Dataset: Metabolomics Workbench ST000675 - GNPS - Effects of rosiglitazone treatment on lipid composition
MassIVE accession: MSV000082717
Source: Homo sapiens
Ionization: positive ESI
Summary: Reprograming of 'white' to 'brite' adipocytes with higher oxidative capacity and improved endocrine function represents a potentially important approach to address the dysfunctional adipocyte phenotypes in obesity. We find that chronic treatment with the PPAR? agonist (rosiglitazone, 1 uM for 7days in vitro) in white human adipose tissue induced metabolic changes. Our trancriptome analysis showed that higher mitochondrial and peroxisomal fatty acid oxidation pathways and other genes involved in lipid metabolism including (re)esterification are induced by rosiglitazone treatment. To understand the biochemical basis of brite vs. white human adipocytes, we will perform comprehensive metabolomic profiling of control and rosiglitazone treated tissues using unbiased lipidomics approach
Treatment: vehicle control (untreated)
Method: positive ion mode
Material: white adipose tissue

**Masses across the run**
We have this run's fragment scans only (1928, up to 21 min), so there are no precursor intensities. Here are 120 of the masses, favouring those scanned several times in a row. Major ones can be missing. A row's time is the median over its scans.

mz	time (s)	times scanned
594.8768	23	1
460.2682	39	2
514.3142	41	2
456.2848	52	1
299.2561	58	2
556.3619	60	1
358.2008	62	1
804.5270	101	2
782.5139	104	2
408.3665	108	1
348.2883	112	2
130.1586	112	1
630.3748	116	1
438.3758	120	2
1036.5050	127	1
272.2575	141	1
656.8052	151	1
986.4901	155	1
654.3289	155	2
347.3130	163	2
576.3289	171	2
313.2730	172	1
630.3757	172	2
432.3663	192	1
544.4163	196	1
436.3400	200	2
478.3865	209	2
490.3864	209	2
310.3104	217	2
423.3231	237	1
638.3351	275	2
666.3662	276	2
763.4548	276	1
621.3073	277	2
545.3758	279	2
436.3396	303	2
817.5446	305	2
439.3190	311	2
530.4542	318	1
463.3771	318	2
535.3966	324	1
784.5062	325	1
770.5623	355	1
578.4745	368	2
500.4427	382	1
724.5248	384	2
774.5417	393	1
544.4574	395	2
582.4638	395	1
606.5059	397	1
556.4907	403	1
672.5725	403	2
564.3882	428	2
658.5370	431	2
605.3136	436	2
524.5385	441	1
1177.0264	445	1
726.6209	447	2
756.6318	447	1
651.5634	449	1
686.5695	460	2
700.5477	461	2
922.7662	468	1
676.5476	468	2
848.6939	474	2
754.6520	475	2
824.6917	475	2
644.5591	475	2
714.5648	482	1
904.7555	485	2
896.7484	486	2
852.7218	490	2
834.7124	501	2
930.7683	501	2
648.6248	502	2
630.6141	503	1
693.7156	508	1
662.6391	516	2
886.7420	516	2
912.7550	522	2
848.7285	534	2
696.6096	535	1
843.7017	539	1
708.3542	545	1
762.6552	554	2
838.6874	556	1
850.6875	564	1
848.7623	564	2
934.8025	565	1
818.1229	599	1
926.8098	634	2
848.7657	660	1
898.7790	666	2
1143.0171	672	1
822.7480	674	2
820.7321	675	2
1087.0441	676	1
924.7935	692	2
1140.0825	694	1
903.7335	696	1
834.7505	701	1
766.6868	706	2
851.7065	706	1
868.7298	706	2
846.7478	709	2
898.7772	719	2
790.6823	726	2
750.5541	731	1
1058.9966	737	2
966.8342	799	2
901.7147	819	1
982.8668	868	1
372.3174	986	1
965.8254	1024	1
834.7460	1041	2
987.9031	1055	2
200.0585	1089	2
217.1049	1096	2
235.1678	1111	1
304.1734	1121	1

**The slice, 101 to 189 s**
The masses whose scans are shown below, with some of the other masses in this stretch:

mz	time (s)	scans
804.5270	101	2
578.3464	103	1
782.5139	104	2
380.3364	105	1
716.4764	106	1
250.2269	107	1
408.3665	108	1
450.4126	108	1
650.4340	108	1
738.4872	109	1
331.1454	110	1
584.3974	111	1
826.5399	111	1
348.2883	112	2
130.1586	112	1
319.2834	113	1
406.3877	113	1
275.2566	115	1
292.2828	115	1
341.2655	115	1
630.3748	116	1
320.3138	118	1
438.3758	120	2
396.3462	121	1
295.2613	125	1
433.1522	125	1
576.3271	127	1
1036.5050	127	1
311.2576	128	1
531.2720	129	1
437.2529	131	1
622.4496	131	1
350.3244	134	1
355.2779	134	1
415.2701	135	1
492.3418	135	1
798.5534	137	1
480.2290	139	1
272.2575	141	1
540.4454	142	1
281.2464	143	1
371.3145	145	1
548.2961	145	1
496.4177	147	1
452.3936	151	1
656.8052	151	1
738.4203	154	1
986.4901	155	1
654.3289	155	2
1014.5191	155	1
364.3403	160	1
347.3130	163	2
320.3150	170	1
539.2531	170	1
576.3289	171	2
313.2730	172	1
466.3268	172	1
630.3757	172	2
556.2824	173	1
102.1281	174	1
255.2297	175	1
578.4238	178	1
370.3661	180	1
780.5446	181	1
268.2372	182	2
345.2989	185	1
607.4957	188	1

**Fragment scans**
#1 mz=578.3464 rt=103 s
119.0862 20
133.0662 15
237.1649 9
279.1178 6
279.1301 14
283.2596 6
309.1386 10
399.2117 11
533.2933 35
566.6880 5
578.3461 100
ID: Neutral losses: C2H7N to 533.2933. Small ions: 119.0862 C9H11+. Formula: undetermined. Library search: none.

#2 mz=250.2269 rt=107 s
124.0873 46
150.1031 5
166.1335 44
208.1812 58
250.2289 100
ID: Likely formula C15H27N3 ([M+H]+, ion C15H28N3+). (p = 0.87).
Assigned peaks:
- 124.0873 C6H10N3+
- 150.1031 C8H12N3+
- 166.1335 C9H16N3+ (loss of C6H12)
- 208.1812 C12H22N3+ (loss of C3H6)
- 250.2289 C15H28N3+ (precursor)

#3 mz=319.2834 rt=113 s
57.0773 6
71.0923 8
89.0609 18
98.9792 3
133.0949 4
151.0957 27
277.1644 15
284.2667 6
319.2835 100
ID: Tentatively Triethylene Glycol Monododecyl Ether, CCCCCCCCCCCCOCCOCCOCCO or a related isomer (C18H38O4, [M+H]+). (p = 0.51).
Assigned peaks:
- 151.0957 C6H15O4+
- 319.2835 C18H39O4+ (precursor)

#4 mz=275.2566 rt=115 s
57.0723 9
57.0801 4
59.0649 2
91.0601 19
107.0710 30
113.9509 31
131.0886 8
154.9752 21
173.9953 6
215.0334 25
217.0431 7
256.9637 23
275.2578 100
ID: The ion is C16H35O3+. Another ion of the same compound would help confirm this.

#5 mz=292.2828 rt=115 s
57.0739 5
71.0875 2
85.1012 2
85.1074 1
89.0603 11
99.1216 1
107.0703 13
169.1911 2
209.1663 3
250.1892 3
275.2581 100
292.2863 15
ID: Tentatively 2-(2-dodecoxyethoxy)ethanol, CCCCCCCCCCCCOCCOCCO or a related isomer (C16H34O3, [M+NH4]+). (p = 0.68).
Assigned peaks:
- 107.0703 C4H11O3+
- 275.2581 C16H35O3+ (loss of NH3)
- 292.2863 C16H38NO3+ (precursor)

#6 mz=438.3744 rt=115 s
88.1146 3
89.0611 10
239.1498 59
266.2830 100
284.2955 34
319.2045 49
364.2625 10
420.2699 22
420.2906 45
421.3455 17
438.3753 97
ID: Tentative composition C23H52NO6+. This scan alone may not settle the call.

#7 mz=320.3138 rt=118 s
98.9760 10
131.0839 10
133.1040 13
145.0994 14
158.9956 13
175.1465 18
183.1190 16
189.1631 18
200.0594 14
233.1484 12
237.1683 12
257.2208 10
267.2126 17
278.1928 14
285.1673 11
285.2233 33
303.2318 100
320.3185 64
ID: Formula: undetermined. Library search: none.

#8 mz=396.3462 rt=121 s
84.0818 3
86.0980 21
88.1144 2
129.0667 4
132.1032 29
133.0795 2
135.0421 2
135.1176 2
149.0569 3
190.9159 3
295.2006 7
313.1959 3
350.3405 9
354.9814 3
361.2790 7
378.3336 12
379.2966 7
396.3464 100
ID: Small ions: 135.1176 C10H15+, 84.0818 C5H10N+. Formula: undetermined. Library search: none.

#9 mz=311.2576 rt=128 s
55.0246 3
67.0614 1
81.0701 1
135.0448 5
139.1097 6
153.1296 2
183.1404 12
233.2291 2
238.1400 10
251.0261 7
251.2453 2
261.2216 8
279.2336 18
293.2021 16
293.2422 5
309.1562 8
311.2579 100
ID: Neutral losses: CH4O to 279.2336. Small ions: 81.0701 C6H9+. Formula: undetermined. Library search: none.

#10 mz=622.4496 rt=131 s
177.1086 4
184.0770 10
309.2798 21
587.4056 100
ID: Tentative composition C32H64NO10+.

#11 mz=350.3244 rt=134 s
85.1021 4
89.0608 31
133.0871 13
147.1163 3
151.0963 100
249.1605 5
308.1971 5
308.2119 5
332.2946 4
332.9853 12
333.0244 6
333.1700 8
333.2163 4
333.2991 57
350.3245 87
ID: Likely formula C19H40O4 ([M+NH4]+, ion C19H44NO4+). (p = 0.97).
Chance of each structure for C19H40O4 [M+NH4]+:
- 2-[2-(2-tridecoxyethoxy)ethoxy]ethanol, CCCCCCCCCCCCCOCCOCCOCCO 0.50
- none of these 0.50
Assigned peaks:
- 151.0963 C6H15O4+
- 333.2991 C19H41O4+ (loss of NH3)
- 350.3245 C19H44NO4+ (precursor)

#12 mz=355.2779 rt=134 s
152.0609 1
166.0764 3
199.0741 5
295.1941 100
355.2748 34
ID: Appears at about the same time as scan 11, and together they fit one molecule, C19H40O4, as [M+NH4]+ there and [M+Na]+ here. So this ion is probably C19H40NaO4+.

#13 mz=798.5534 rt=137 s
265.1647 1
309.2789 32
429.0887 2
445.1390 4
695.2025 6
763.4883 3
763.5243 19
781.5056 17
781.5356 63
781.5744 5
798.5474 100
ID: Neutral losses: NH3 to 781.5356, H2O + NH3 to 763.5243. Formula: undetermined. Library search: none.

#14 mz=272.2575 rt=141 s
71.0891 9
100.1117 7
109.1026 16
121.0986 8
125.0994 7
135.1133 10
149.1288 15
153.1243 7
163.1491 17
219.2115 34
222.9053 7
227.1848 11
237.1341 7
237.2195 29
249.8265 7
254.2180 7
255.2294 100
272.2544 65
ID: Small ions: 100.1117 C6H14N+. Formula: undetermined. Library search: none.

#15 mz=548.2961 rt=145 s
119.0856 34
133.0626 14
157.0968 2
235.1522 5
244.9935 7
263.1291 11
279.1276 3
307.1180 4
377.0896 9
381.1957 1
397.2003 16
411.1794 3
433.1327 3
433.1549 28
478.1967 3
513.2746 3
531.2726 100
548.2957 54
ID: Neutral losses: NH3 to 531.2726. Small ions: 119.0856 C9H11+. Formula: undetermined. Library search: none.

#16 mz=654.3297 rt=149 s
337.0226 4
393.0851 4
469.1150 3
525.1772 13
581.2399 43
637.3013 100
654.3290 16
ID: Tentative composition C33H54NO8P2+.

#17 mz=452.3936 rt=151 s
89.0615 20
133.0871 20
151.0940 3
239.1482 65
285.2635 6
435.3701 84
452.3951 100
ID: Likely formula C24H50O6 ([M+NH4]+, ion C24H54NO6+). (p = 0.97).
Chance of each structure for C24H50O6 [M+NH4]+:
- CCCCCCCCCCCCCCOCCOCCOCCOCCOCCO 0.43
- CCCCCCCCCCCCC(C)OCCOCCOCCOCCOCCO (in silico) 0.05
- none of these 0.52
Assigned peaks:
- 239.1482 C10H23O6+
- 435.3701 C24H51O6+ (loss of NH3)
- 452.3951 C24H54NO6+ (precursor)

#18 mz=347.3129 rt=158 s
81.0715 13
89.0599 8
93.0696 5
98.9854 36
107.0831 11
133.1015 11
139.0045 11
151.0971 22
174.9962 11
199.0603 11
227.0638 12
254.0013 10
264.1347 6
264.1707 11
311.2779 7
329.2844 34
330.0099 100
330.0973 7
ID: Tentative composition C20H43O4+. Another ion of the same compound would help confirm this.

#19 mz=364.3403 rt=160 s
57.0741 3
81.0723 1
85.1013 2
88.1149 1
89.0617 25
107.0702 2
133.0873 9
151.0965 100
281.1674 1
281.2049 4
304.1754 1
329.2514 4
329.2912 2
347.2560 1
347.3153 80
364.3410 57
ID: [M+NH4]+ of C20H42O4; probably 2-[2-(2-tetradecoxyethoxy)ethoxy]ethanol, CCCCCCCCCCCCCCOCCOCCOCCO or a near isomer. (p = 0.71).
Assigned peaks:
- 151.0965 C6H15O4+
- 347.3153 C20H43O4+ (loss of NH3)
- 364.3410 C20H46NO4+ (precursor)

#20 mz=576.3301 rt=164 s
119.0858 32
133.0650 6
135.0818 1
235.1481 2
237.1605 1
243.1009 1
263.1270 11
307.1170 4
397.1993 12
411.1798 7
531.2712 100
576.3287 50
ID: Small ions: 119.0858 C9H11+. Tentative formulas, best first: C35H46NO6+, score 0.36; C28H51NO9P+, score 0.12. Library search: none.

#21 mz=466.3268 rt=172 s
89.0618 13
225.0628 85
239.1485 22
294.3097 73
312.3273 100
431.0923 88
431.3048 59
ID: Tentative composition C23H49NO6P+.

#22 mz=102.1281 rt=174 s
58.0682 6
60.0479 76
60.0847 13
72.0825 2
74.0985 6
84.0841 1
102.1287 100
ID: Tentative composition C6H16N+.

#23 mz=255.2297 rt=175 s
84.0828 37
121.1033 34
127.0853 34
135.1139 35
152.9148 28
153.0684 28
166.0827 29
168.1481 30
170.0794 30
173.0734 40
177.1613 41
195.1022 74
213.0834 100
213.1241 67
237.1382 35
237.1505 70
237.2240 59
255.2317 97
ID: Formula: undetermined. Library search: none.

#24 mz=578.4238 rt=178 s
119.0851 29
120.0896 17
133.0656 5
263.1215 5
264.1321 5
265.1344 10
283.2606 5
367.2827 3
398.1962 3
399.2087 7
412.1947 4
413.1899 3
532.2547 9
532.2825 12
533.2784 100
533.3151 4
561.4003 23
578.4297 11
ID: Neutral losses: NH3 to 561.4003. Small ions: 119.0851 C9H11+. Formula: undetermined. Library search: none.

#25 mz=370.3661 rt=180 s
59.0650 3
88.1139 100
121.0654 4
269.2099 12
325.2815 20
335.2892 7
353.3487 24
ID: Tentative composition C23H48NO2+. The call may need more than this one scan. Much of the strong signal is not assigned to this ion.

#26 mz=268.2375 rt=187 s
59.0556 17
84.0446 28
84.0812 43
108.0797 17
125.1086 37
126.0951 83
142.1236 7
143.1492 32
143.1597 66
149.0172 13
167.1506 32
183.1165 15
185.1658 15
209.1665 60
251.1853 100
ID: Neutral losses: C3H9N to 209.1665. Small ions: 142.1236 C8H16NO+, 84.0812 C5H10N+, 84.0446 C4H6NO+. Formula: undetermined. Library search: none.

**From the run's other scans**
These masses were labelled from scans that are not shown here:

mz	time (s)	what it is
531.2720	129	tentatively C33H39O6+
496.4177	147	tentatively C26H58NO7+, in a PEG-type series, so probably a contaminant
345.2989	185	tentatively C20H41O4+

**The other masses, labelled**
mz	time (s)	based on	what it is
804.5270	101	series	probably an ethoxylated polymer, one of a series with steps of C2H4O
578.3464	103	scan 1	unknown
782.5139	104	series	probably an ethoxylated polymer, one of a series with steps of C2H4O
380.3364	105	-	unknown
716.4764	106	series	probably an ethoxylated polymer, one of a series with steps of C2H4O
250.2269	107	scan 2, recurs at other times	probably C15H27N3 [M+H]+ (perhaps background, or a peak's tail)
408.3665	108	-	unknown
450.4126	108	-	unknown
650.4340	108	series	probably an ethoxylated polymer, one of a series with steps of C2H4O
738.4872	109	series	probably an ethoxylated polymer, one of a series with steps of C2H4O
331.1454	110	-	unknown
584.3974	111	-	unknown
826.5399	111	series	probably an ethoxylated polymer, one of a series with steps of C2H4O
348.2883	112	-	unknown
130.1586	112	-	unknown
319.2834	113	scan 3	tentatively Triethylene Glycol Monododecyl Ether or an isomer, C18H38O4 [M+H]+, usually a lab contaminant
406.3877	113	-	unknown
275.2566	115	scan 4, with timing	probably [M+H]+ of the molecule that gives 292.2828 (tentatively 2-(2-dodecoxyethoxy)ethanol or an isomer), usually a lab contaminant
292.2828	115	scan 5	tentatively 2-(2-dodecoxyethoxy)ethanol or an isomer, C16H34O3 [M+NH4]+, usually a lab contaminant
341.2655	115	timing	probably [M+Na]+ of the molecule that gives 319.2834 (tentatively Triethylene Glycol Monododecyl Ether or an isomer), usually a lab contaminant
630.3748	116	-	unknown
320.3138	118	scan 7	unknown
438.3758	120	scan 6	tentatively C23H52NO6+
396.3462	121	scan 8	unknown
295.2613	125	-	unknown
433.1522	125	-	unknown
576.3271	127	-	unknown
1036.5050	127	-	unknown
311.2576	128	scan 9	unknown
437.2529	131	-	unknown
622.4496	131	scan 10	tentatively C32H64NO10+
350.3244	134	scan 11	probably C19H40O4 [M+NH4]+
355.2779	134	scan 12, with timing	probably [M+Na]+ of the molecule that gives 350.3244 (C19H40O4)
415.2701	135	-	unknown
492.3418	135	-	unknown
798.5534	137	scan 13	unknown
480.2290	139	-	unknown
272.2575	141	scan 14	unknown
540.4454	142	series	probably an ethoxylated polymer, one of a series with steps of C2H4O
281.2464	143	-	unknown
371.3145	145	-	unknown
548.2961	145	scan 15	unknown
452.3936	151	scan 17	probably C24H50O6 [M+NH4]+, in a PEG-type series, so probably a contaminant
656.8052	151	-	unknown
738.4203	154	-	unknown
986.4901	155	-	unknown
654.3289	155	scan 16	tentatively C33H54NO8P2+
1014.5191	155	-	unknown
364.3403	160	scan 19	likely 2-[2-(2-tetradecoxyethoxy)ethoxy]ethanol or an isomer, C20H42O4 [M+NH4]+, usually a lab contaminant
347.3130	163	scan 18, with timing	probably [M+H]+ of the molecule that gives 364.3403 (likely 2-[2-(2-tetradecoxyethoxy)ethoxy]ethanol or an isomer), usually a lab contaminant
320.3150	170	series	probably an ethoxylated polymer, one of a series with steps of C2H4O
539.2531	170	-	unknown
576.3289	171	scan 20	unknown
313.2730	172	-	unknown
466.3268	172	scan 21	tentatively C23H49NO6P+
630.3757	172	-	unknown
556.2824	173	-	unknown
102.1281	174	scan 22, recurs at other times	tentatively C6H16N+ (perhaps background, or a peak's tail)
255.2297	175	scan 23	unknown
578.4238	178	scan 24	unknown
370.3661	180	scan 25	tentatively C23H48NO2+ (the spectrum may be mixed)
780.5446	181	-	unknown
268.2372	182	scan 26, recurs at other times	unknown (perhaps background, or a peak's tail)
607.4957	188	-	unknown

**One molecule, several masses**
- At 113 s, 2 masses probably come from one molecule, tentatively Triethylene Glycol Monododecyl Ether or an isomer (C18H38O4), usually a lab contaminant: 319.2834 [M+H]+ and 341.2655 [M+Na]+.
- At 115 s, 2 masses probably come from one molecule, tentatively 2-(2-dodecoxyethoxy)ethanol or an isomer (C16H34O3), usually a lab contaminant: 292.2828 [M+NH4]+ and 275.2566 [M+H]+.
- At 134 s, 2 masses probably come from one molecule, C19H40O4: 350.3244 [M+NH4]+ and 355.2779 [M+Na]+.
- At 160 s, 2 masses probably come from one molecule, likely 2-[2-(2-tetradecoxyethoxy)ethoxy]ethanol or an isomer (C20H42O4), usually a lab contaminant: 364.3403 [M+NH4]+ and 347.3130 [M+H]+.